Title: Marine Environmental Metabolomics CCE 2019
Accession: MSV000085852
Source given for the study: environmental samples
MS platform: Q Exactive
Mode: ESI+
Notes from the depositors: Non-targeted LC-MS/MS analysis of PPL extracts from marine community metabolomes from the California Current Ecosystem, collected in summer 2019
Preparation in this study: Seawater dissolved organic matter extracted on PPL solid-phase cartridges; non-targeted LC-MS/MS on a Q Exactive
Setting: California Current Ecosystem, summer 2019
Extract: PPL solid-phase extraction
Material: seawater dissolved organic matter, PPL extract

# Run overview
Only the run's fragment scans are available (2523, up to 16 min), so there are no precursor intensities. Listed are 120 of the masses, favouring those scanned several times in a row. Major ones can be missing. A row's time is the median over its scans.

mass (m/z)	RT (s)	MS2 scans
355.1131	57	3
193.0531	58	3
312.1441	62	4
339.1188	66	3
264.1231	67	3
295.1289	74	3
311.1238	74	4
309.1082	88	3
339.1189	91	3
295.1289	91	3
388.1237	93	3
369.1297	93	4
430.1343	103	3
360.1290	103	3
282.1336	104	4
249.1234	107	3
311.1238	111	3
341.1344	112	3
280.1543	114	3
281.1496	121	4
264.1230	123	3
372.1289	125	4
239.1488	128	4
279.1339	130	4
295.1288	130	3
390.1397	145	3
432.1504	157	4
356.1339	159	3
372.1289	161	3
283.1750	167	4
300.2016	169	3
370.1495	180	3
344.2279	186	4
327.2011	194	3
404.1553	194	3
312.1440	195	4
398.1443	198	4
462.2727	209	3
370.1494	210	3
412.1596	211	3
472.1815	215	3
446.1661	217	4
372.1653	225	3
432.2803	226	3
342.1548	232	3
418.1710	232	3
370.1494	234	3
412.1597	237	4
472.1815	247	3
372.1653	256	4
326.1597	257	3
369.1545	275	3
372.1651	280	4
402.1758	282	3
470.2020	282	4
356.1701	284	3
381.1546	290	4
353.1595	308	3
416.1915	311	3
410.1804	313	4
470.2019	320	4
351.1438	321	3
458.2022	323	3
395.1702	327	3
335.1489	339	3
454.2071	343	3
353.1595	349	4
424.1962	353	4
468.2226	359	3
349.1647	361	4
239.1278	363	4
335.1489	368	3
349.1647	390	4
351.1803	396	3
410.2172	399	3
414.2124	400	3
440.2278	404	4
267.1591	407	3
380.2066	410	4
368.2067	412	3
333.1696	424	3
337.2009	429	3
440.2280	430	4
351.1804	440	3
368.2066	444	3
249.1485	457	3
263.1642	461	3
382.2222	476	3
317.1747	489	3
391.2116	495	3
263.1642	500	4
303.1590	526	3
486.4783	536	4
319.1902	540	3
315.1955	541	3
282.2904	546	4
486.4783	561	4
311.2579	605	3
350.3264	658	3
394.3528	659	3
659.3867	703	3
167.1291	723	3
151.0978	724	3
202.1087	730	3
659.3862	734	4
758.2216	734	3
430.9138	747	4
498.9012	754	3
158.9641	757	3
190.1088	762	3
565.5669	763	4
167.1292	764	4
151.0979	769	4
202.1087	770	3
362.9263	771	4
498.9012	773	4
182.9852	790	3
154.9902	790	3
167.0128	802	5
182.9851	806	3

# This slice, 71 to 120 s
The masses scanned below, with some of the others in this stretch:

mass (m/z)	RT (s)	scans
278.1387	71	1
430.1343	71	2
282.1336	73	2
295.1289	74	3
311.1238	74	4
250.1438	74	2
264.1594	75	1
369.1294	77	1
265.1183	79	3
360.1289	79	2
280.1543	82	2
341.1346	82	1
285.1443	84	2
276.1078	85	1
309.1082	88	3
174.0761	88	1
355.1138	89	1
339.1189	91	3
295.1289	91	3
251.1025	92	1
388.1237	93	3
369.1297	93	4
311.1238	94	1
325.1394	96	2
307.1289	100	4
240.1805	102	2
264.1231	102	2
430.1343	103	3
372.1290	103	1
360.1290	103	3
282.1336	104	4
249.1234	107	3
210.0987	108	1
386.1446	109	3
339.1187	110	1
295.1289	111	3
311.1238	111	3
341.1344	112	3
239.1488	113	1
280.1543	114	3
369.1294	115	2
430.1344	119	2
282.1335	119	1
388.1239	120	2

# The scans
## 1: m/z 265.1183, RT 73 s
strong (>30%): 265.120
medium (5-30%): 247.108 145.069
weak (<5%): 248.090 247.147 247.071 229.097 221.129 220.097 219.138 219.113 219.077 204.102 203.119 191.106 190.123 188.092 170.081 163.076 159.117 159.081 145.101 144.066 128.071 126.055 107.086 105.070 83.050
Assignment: Composition C13H17N2O4+; not identified further.
Assigned peaks:
  265.120 precursor
  247.108 C13H15N2O3+ (loss of H2O)
  229.097 C13H13N2O2+ (loss of 2 H2O)
  221.129 C12H17N2O2+ (loss of CO2)
  220.097 C12H14NO3+ (loss of CH3NO)
  219.113 C12H15N2O2+ (loss of CH2O2)
  219.077 C11H11N2O3+ (loss of C2H6O)
  204.102 C12H14NO2+ (loss of CH3NO2)
  203.119 C12H15N2O+ (loss of CH2O3)
  190.123 C12H16NO+ (loss of CHNO3)
  188.092 C8H14NO4+ (loss of C5H3N)
  170.081 C8H12NO3+ (loss of C5H5NO)
  163.076 C10H11O2+ (loss of C3H6N2O2)
  159.117 C12H15+ (loss of CH2N2O4)
  159.081 C11H11O+ (loss of C2H6N2O3)
  144.066 C6H10NO3+ (loss of C7H7NO)
  128.071 C6H10NO2+ (loss of C7H7NO2)
  126.055 C6H8NO2+ (loss of C7H9NO2)
  107.086 C8H11+ (loss of C5H6N2O4)
  105.070 C8H9+ (loss of C5H8N2O4)
  83.050 C5H7O+ (loss of C8H10N2O3)

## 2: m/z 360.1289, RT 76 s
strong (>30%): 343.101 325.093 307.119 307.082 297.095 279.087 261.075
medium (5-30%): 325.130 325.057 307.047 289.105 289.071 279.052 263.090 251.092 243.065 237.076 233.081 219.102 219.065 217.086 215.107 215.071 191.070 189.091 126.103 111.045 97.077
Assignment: C15H22NO9+; most likely C15H18O9 as [M+NH4]+. No structure assigned.
Assigned peaks:
  325.093 C15H17O8+ (loss of H2O + NH3)
  307.082 C15H15O7+ (loss of 2 H2O + NH3)
  279.087 C14H15O6+
  251.092 C13H15O5+ (loss of C2H7NO4)
  243.065 C14H11O4+
  237.076 C12H13O5+ (loss of C3H9NO4)
  233.081 C13H13O4+
  219.102 C13H15O3+ (loss of C2H7NO6)
  217.086 C13H13O3+
  215.107 C14H15O2+
  215.071 C13H11O3+
  191.070 C11H11O3+ (loss of C4H11NO6)
  189.091 C12H13O2+ (loss of C3H9NO7)
  111.045 C6H7O2+

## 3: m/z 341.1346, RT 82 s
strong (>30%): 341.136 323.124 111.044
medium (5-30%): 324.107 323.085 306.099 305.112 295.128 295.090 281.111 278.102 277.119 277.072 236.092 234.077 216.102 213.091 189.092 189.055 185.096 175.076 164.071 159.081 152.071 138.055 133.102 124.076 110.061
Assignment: Composition C15H21N2O7+; not identified further.
Assigned peaks:
  341.136 precursor
  323.124 C15H19N2O6+ (loss of H2O)
  306.099 C15H16NO6+ (loss of H2O + NH3)
  277.119 C14H17N2O4+ (loss of CH2O2 + H2O)
  277.072 C14H13O6+
  236.092 C12H14NO4+ (loss of C3H7NO3)
  234.077 C12H12NO4+ (loss of C3H9NO3)
  216.102 C13H14NO2+ (loss of C2H7NO5)
  213.091 C14H13O2+
  189.092 C12H13O2+ (loss of C3H8N2O5)
  189.055 C11H9O3+ (loss of C4H12N2O4)
  185.096 C13H13O+ (loss of C2H8N2O6)
  175.076 C11H11O2+ (loss of C4H10N2O5)
  164.071 C9H10NO2+ (loss of C6H11NO5)
  159.081 C11H11O+ (loss of C4H10N2O6)
  152.071 C8H10NO2+ (loss of C7H11NO5)
  138.055 C7H8NO2+
  124.076 C7H10NO+
  111.044 C6H7O2+
  110.061 C6H8NO+

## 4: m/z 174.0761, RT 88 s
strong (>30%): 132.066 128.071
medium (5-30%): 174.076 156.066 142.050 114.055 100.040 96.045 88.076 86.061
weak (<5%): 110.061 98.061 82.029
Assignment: Composition C7H12NO4+; not identified further. Likely class: Carboxylic acids and derivatives.
Assigned peaks:
  174.076 precursor
  156.066 C7H10NO3+ (loss of H2O)
  142.050 C6H8NO3+ (loss of CH4O)
  132.066 C5H10NO3+ (loss of C2H2O)
  128.071 C6H10NO2+ (loss of CH2O2)
  114.055 C5H8NO2+ (loss of C2H4O2)
  100.040 C4H6NO2+ (loss of C3H6O2)
  98.061 C5H8NO+ (loss of C2H4O3)
  96.045 C5H6NO+ (loss of C2H6O3)
  88.076 C4H10NO+ (loss of C3H2O3)
  86.061 C4H8NO+ (loss of C3H4O3)

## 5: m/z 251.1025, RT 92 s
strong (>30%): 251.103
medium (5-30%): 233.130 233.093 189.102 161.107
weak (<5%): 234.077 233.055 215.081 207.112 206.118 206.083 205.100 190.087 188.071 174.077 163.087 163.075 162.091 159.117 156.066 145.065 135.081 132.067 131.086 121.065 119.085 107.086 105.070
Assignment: Composition C12H15N2O4+; not identified further.
Assigned peaks:
  251.103 precursor
  234.077 C12H12NO4+ (loss of NH3)
  233.093 C12H13N2O3+ (loss of H2O)
  206.083 C11H12NO3+ (loss of CH3NO)
  190.087 C11H12NO2+ (loss of CH3NO2)
  189.102 C11H13N2O+ (loss of CH2O3)
  188.071 C11H10NO2+ (loss of CH5NO2)
  174.077 C7H12NO4+ (loss of C5H3N)
  163.087 C9H11N2O+ (loss of C3H4O3)
  163.075 C10H11O2+ (loss of C2H4N2O2)
  162.091 C10H12NO+ (loss of C2H3NO3)
  161.107 C10H13N2+ (loss of C2H2O4)
  156.066 C7H10NO3+ (loss of C5H5NO)
  145.065 C10H9O+ (loss of C2H6N2O3)
  135.081 C9H11O+ (loss of C3H4N2O3)
  132.067 C5H10NO3+ (loss of C7H5NO)
  131.086 C10H11+ (loss of C2H4N2O4)
  121.065 C8H9O+ (loss of C4H6N2O3)
  119.085 C9H11+ (loss of C3H4N2O4)
  107.086 C8H11+ (loss of C4H4N2O4)
  105.070 C8H9+ (loss of C4H6N2O4)

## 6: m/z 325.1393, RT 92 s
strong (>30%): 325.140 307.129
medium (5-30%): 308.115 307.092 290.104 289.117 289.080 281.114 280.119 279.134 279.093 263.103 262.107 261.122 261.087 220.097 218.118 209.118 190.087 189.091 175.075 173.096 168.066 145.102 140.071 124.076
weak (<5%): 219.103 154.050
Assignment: Composition C15H21N2O6+; not identified further.
Assigned peaks:
  325.140 precursor
  308.115 C15H18NO6+ (loss of NH3)
  307.129 C15H19N2O5+ (loss of H2O)
  290.104 C15H16NO5+ (loss of H2O + NH3)
  281.114 C13H17N2O5+ (loss of C2H4O)
  280.119 C14H18NO5+ (loss of CH3NO)
  263.103 C13H15N2O4+ (loss of C2H6O2)
  261.087 C13H13N2O4+
  220.097 C12H14NO3+ (loss of C3H7NO3)
  219.103 C13H15O3+ (loss of C2H6N2O3)
  218.118 C13H16NO2+ (loss of C2H5NO4)
  209.118 C12H17O3+ (loss of C3H4N2O3)
  190.087 C11H12NO2+ (loss of C4H9NO4)
  189.091 C12H13O2+ (loss of C3H8N2O4)
  175.075 C11H11O2+ (loss of C4H10N2O4)
  173.096 C12H13O+ (loss of C3H8N2O5)
  168.066 C8H10NO3+ (loss of C7H11NO3)
  154.050 C7H8NO3+ (loss of C8H13NO3)
  140.071 C7H10NO2+ (loss of C8H11NO4)
  124.076 C7H10NO+

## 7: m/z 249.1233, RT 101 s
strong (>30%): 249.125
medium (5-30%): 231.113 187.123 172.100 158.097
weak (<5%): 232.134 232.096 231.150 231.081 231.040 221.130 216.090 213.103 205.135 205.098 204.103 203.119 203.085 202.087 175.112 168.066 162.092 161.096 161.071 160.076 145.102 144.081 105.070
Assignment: Composition C13H17N2O3+; not identified further.
Assigned peaks:
  249.125 precursor
  231.113 C13H15N2O2+ (loss of H2O)
  221.130 C12H17N2O2+ (loss of CO)
  213.103 C13H13N2O+ (loss of 2 H2O)
  205.135 C12H17N2O+ (loss of CO2)
  205.098 C11H13N2O2+ (loss of C2H4O)
  204.103 C12H14NO2+ (loss of CH3NO)
  203.119 C12H15N2O+ (loss of CH2O2)
  202.087 C12H12NO2+ (loss of CH5NO)
  187.123 C12H15N2+ (loss of CH2O3)
  175.112 C12H15O+ (loss of CH2N2O2)
  172.100 C11H12N2+•
  168.066 C8H10NO3+ (loss of C5H7N)
  162.092 C10H12NO+ (loss of C3H5NO2)
  161.096 C11H13O+ (loss of C2H4N2O2)
  161.071 C9H9N2O+ (loss of C4H8O2)
  160.076 C10H10NO+ (loss of C3H7NO2)
  158.097 C11H12N+ (loss of C2H5NO3)
  144.081 C10H10N+ (loss of C3H7NO3)
  105.070 C8H9+ (loss of C5H8N2O3)

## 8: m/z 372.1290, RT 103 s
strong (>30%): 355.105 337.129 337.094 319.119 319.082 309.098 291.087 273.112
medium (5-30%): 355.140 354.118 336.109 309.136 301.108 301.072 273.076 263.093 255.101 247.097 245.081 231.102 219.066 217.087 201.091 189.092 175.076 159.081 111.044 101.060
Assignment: Composition C16H22NO9+; not identified further.
Assigned peaks:
  337.094 C16H17O8+ (loss of H2O + NH3)
  336.109 C16H18NO7+ (loss of 2 H2O)
  319.082 C16H15O7+ (loss of 2 H2O + NH3)
  309.098 C15H17O7+ (loss of CH5NO2)
  301.072 C16H13O6+
  291.087 C15H15O6+
  273.076 C15H13O5+
  263.093 C14H15O5+ (loss of C2H7NO4)
  247.097 C14H15O4+ (loss of C2H7NO5)
  245.081 C14H13O4+
  231.102 C14H15O3+ (loss of C2H7NO6)
  219.066 C12H11O4+ (loss of C4H11NO5)
  217.087 C13H13O3+ (loss of C3H9NO6)
  201.091 C13H13O2+ (loss of C3H9NO7)
  189.092 C12H13O2+ (loss of C4H9NO7)
  175.076 C11H11O2+ (loss of C5H11NO7)
  159.081 C11H11O+
  111.044 C6H7O2+
  101.060 C5H9O2+

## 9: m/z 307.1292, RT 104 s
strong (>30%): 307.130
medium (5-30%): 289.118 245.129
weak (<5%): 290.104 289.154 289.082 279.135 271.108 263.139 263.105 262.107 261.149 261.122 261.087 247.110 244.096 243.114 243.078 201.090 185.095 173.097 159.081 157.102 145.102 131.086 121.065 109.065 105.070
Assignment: Composition C15H19N2O5+; not identified further.
Assigned peaks:
  307.130 precursor
  290.104 C15H16NO5+ (loss of NH3)
  289.118 C15H17N2O4+ (loss of H2O)
  279.135 C14H19N2O4+ (loss of CO)
  271.108 C15H15N2O3+ (loss of 2 H2O)
  262.107 C14H16NO4+ (loss of CH3NO)
  245.129 C14H17N2O2+ (loss of CH2O3)
  243.114 C14H15N2O2+ (loss of CH2O2 + H2O)
  243.078 C13H11N2O3+
  173.097 C12H13O+ (loss of C3H6N2O4)
  159.081 C11H11O+ (loss of C4H8N2O4)
  157.102 C12H13+ (loss of C3H6N2O5)
  131.086 C10H11+ (loss of C5H8N2O5)
  121.065 C8H9O+ (loss of C7H10N2O4)
  109.065 C7H9O+ (loss of C8H10N2O4)
  105.070 C8H9+

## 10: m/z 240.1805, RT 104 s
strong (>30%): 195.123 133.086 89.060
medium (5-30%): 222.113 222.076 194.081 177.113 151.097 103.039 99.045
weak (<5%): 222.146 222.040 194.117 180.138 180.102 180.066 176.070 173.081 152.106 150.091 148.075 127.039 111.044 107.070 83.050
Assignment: C10H26NO5+; most likely C10H22O5 as [M+NH4]+. No structure assigned.
Candidates for C10H22O5 [M+NH4]+, with the chance of each:
  3,6,9,12-Tetraoxatetradecan-1-ol, CCOCCOCCOCCOCCO, p=0.43
  none of these, p=0.57
Assigned peaks:
  195.123 C8H19O5+ (loss of C2H7N)
  177.113 C8H17O4+
  151.097 C6H15O4+ (loss of C4H11NO)
  103.039 C4H7O3+
  99.045 C5H7O2+
  89.060 C4H9O2+

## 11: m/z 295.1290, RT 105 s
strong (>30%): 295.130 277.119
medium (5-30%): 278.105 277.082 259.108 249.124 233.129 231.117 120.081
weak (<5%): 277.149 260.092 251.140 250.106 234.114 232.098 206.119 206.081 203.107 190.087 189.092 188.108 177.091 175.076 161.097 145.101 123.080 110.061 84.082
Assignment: Composition C14H19N2O5+; not identified further.
Assigned peaks:
  295.130 precursor
  277.119 C14H17N2O4+ (loss of H2O)
  260.092 C14H14NO4+ (loss of H2O + NH3)
  259.108 C14H15N2O3+ (loss of 2 H2O)
  251.140 C13H19N2O3+ (loss of CO2)
  249.124 C13H17N2O3+ (loss of CH2O2)
  234.114 C13H16NO3+ (loss of CH3NO2)
  233.129 C13H17N2O2+ (loss of CH2O3)
  232.098 C13H14NO3+ (loss of CH5NO2)
  206.119 C12H16NO2+ (loss of C2H3NO3)
  206.081 C11H12NO3+ (loss of C3H7NO2)
  203.107 C13H15O2+ (loss of CH4N2O3)
  190.087 C11H12NO2+ (loss of C3H7NO3)
  189.092 C12H13O2+ (loss of C2H6N2O3)
  188.108 C12H14NO+ (loss of C2H5NO4)
  177.091 C11H13O2+ (loss of C3H6N2O3)
  175.076 C11H11O2+ (loss of C3H8N2O3)
  161.097 C11H13O+ (loss of C3H6N2O4)
  123.080 C8H11O+ (loss of C6H8N2O4)
  120.081 C8H10N+ (loss of C6H9NO5)
  110.061 C6H8NO+ (loss of C8H11NO4)
  84.082 C5H10N+

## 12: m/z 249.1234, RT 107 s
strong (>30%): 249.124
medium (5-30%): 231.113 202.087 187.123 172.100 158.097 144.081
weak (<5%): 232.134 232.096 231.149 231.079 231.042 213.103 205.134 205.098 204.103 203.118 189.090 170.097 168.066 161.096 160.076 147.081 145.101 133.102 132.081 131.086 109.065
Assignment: Composition C13H17N2O3+; not identified further.
Assigned peaks:
  249.124 precursor
  231.113 C13H15N2O2+ (loss of H2O)
  213.103 C13H13N2O+ (loss of 2 H2O)
  205.134 C12H17N2O+ (loss of CO2)
  205.098 C11H13N2O2+ (loss of C2H4O)
  204.103 C12H14NO2+ (loss of CH3NO)
  203.118 C12H15N2O+ (loss of CH2O2)
  202.087 C12H12NO2+ (loss of CH5NO)
  187.123 C12H15N2+ (loss of CH2O3)
  172.100 C11H12N2+•
  170.097 C12H12N+ (loss of CH5NO3)
  168.066 C8H10NO3+ (loss of C5H7N)
  161.096 C11H13O+ (loss of C2H4N2O2)
  160.076 C10H10NO+ (loss of C3H7NO2)
  158.097 C11H12N+ (loss of C2H5NO3)
  147.081 C10H11O+ (loss of C3H6N2O2)
  144.081 C10H10N+ (loss of C3H7NO3)
  132.081 C9H10N+ (loss of C4H7NO3)
  131.086 C10H11+ (loss of C3H6N2O3)
  109.065 C7H9O+ (loss of C6H8N2O2)

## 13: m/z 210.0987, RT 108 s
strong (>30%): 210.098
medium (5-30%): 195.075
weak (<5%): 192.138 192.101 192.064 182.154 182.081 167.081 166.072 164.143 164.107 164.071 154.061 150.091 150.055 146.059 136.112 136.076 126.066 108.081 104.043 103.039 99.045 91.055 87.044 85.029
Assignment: C8H12N5O2+; most likely C8H11N5O2 as [M+H]+. No structure assigned. Likely class: Imidazopyrimidines.
Candidates for C8H11N5O2 [M+H]+, with the chance of each:
  8-hydroxy-6-imino-1,3,9-trimethylpurin-2-one, Cn1c(=N)c2nc(O)n(C)c2n(C)c1=O, p=0.08
  2-amino-6-methoxy-7,9-dimethylpurin-8-one, COc1nc(N)nc2c1n(C)c(=O)n2C, p=0.06
  8-Aminocaffeine, Cn1c(=O)c2c(nc(N)n2C)n(C)c1=O, p=0.04
  Cn1c(=O)c2c(nc(O)n2C)n(C)c1=N (in silico), p=0.03
  none of these, p=0.79
Assigned peaks:
  210.098 precursor
  195.075 C7H9N5O2+•
  164.071 C7H8N4O+•
  154.061 C6H8N3O2+ (loss of C2H4N2)
  126.066 C5H8N3O+ (loss of C3H4N2O)
  87.044 C4H7O2+ (loss of C4H5N5)
  85.029 C4H5O2+ (loss of C4H7N5)

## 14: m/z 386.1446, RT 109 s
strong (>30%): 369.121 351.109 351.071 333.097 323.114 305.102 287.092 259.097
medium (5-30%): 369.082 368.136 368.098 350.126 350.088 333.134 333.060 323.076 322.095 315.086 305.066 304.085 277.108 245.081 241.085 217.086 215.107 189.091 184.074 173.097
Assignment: C17H24NO9+; most likely C17H20O9 as [M+NH4]+. No structure assigned.
Assigned peaks:
  368.136 C17H22NO8+ (loss of H2O)
  351.109 C17H19O8+ (loss of H2O + NH3)
  333.097 C17H17O7+ (loss of 2 H2O + NH3)
  323.114 C16H19O7+ (loss of CH5NO2)
  305.102 C16H17O6+
  305.066 C15H13O7+
  287.092 C16H15O5+
  277.108 C15H17O5+ (loss of C2H7NO4)
  259.097 C15H15O4+
  245.081 C14H13O4+
  217.086 C13H13O3+ (loss of C4H11NO6)
  215.107 C14H15O2+ (loss of C3H9NO7)
  189.091 C12H13O2+ (loss of C5H11NO7)
  173.097 C12H13O+

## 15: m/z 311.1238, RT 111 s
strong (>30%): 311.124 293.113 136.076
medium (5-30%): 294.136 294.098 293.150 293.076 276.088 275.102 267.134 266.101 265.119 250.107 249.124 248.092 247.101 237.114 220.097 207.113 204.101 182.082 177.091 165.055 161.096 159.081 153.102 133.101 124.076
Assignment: Composition C14H19N2O6+; not identified further.
Assigned peaks:
  311.124 precursor
  294.098 C14H16NO6+ (loss of NH3)
  293.113 C14H17N2O5+ (loss of H2O)
  276.088 C14H14NO5+ (loss of H2O + NH3)
  267.134 C13H19N2O4+ (loss of CO2)
  265.119 C13H17N2O4+ (loss of CH2O2)
  250.107 C13H16NO4+ (loss of CH3NO2)
  249.124 C13H17N2O3+ (loss of CH2O3)
  207.113 C11H15N2O2+ (loss of C3H4O4)
  182.082 C9H12NO3+ (loss of C5H7NO3)
  177.091 C11H13O2+ (loss of C3H6N2O4)
  165.055 C9H9O3+ (loss of C5H10N2O3)
  161.096 C11H13O+ (loss of C3H6N2O5)
  159.081 C11H11O+ (loss of C3H8N2O5)
  153.102 C8H13N2O+ (loss of C6H6O5)
  136.076 C8H10NO+ (loss of C6H9NO5)
  124.076 C7H10NO+ (loss of C7H9NO5)

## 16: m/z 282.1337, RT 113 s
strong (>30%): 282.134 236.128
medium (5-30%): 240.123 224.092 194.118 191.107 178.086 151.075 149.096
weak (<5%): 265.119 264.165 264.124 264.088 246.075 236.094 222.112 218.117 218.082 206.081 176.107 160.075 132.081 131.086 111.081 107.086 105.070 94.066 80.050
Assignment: C14H20NO5+; most likely C14H19NO5 as [M+H]+. No structure assigned. Likely class: Carboxylic acids and derivatives.
Candidates for C14H19NO5 [M+H]+, with the chance of each:
  CC(=O)C=CC=C(C)C1CNC(C(=O)O)C1CC(=O)O (in silico), p=0.22
  none of these, p=0.78
Assigned peaks:
  282.134 precursor
  264.124 C14H18NO4+ (loss of H2O)
  236.128 C13H18NO3+ (loss of CH2O2)
  224.092 C11H14NO4+ (loss of C3H6O)
  222.112 C12H16NO3+ (loss of C2H4O2)
  218.082 C12H12NO3+
  206.081 C11H12NO3+ (loss of C3H8O2)
  194.118 C11H16NO2+ (loss of C3H4O3)
  191.107 C12H15O2+ (loss of C2H5NO3)
  178.086 C10H12NO2+ (loss of C4H8O3)
  160.075 C10H10NO+ (loss of C4H10O4)
  151.075 C9H11O2+ (loss of C5H9NO3)
  149.096 C10H13O+ (loss of C4H7NO4)
  132.081 C9H10N+ (loss of C5H10O5)
  131.086 C10H11+ (loss of C4H9NO5)
  111.081 C7H11O+ (loss of C7H9NO4)
  107.086 C8H11+ (loss of C6H9NO5)
  105.070 C8H9+ (loss of C6H11NO5)
  94.066 C6H8N+ (loss of C8H12O5)
  80.050 C5H6N+

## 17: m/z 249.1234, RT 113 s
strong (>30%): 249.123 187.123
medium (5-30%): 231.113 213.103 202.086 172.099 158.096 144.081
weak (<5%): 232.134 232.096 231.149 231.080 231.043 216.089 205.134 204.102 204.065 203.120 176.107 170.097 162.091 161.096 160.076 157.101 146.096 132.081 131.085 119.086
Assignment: C13H17N2O3+; most likely C13H16N2O3 as [M+H]+. No structure assigned.
Assigned peaks:
  249.123 precursor
  231.113 C13H15N2O2+ (loss of H2O)
  213.103 C13H13N2O+ (loss of 2 H2O)
  202.086 C12H12NO2+ (loss of CH5NO)
  187.123 C12H15N2+ (loss of CH2O3)
  172.099 C11H12N2+•
  160.076 C10H10NO+ (loss of C3H7NO2)
  158.096 C11H12N+ (loss of C2H5NO3)
  144.081 C10H10N+ (loss of C3H7NO3)

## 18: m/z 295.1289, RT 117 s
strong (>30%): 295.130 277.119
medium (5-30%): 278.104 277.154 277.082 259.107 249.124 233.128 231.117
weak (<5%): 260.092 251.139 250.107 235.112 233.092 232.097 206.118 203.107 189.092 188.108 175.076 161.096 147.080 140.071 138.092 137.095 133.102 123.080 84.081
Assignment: Composition C14H19N2O5+; not identified further.
Assigned peaks:
  295.130 precursor
  278.104 C14H16NO5+ (loss of NH3)
  277.119 C14H17N2O4+ (loss of H2O)
  260.092 C14H14NO4+ (loss of H2O + NH3)
  251.139 C13H19N2O3+ (loss of CO2)
  249.124 C13H17N2O3+ (loss of CH2O2)
  233.092 C12H13N2O3+ (loss of C2H6O2)
  232.097 C13H14NO3+ (loss of CH5NO2)
  206.118 C12H16NO2+ (loss of C2H3NO3)
  203.107 C13H15O2+ (loss of CH4N2O3)
  189.092 C12H13O2+ (loss of C2H6N2O3)
  188.108 C12H14NO+ (loss of C2H5NO4)
  175.076 C11H11O2+ (loss of C3H8N2O3)
  161.096 C11H13O+ (loss of C3H6N2O4)
  147.080 C10H11O+ (loss of C4H8N2O4)
  140.071 C7H10NO2+ (loss of C7H9NO3)
  138.092 C8H12NO+ (loss of C6H7NO4)
  123.080 C8H11O+ (loss of C6H8N2O4)
  84.081 C5H10N+

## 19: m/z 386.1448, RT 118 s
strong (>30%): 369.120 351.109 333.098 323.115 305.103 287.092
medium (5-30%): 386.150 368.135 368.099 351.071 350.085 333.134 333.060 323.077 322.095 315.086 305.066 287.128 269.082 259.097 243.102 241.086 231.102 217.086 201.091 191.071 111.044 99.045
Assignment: Composition C17H24NO9+; not identified further.
Assigned peaks:
  386.150 precursor
  369.120 C17H21O9+ (loss of NH3)
  368.135 C17H22NO8+ (loss of H2O)
  351.109 C17H19O8+ (loss of H2O + NH3)
  333.098 C17H17O7+ (loss of 2 H2O + NH3)
  323.077 C15H15O8+
  305.103 C16H17O6+
  287.092 C16H15O5+
  269.082 C16H13O4+
  259.097 C15H15O4+
  243.102 C15H15O3+
  241.086 C15H13O3+
  231.102 C14H15O3+ (loss of C3H9NO6)
  217.086 C13H13O3+ (loss of C4H11NO6)
  201.091 C13H13O2+ (loss of C4H11NO7)
  191.071 C11H11O3+ (loss of C6H13NO6)
  111.044 C6H7O2+
  99.045 C5H7O2+

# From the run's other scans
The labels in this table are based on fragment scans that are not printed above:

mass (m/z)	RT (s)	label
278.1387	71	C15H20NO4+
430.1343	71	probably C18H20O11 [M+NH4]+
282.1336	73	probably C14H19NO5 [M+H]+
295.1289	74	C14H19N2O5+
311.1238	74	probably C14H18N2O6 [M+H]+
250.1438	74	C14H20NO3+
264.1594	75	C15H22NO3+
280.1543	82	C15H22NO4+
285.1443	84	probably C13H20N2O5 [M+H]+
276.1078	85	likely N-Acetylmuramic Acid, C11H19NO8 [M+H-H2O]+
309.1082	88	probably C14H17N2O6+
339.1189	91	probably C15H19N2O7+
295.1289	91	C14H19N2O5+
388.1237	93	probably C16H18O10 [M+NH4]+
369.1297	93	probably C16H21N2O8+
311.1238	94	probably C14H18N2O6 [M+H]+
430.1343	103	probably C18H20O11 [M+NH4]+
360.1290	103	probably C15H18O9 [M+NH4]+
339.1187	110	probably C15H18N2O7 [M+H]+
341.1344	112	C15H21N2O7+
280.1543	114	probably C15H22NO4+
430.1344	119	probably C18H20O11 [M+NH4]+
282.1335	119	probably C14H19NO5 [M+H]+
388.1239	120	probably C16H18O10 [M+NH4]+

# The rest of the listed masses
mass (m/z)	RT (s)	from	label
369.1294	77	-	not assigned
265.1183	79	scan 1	C13H17N2O4+
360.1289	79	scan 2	probably C15H18O9 [M+NH4]+
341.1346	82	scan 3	C15H21N2O7+
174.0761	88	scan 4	C7H12NO4+
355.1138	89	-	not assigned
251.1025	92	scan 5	C12H15N2O4+
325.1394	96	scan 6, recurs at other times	C15H21N2O6+ (perhaps background, or a peak's tail)
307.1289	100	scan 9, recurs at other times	C15H19N2O5+ (perhaps background, or a peak's tail)
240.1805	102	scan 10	probably C10H22O5 [M+NH4]+
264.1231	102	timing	probably [M+H-H2O]+ of the molecule that gives 282.1336 (C14H19NO5)
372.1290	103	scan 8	C16H22NO9+
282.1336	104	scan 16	probably C14H19NO5 [M+H]+
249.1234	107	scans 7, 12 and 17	probably C13H16N2O3 [M+H]+
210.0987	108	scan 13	probably C8H11N5O2 [M+H]+
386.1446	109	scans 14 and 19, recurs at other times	probably C17H20O9 [M+NH4]+ (perhaps background, or a peak's tail)
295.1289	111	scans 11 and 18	C14H19N2O5+
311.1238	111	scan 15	C14H19N2O6+
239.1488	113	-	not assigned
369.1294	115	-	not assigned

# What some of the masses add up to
- At 104 s, 2 masses probably come from one molecule, C14H19NO5: 282.1336 [M+H]+ and 264.1231 [M+H-H2O]+.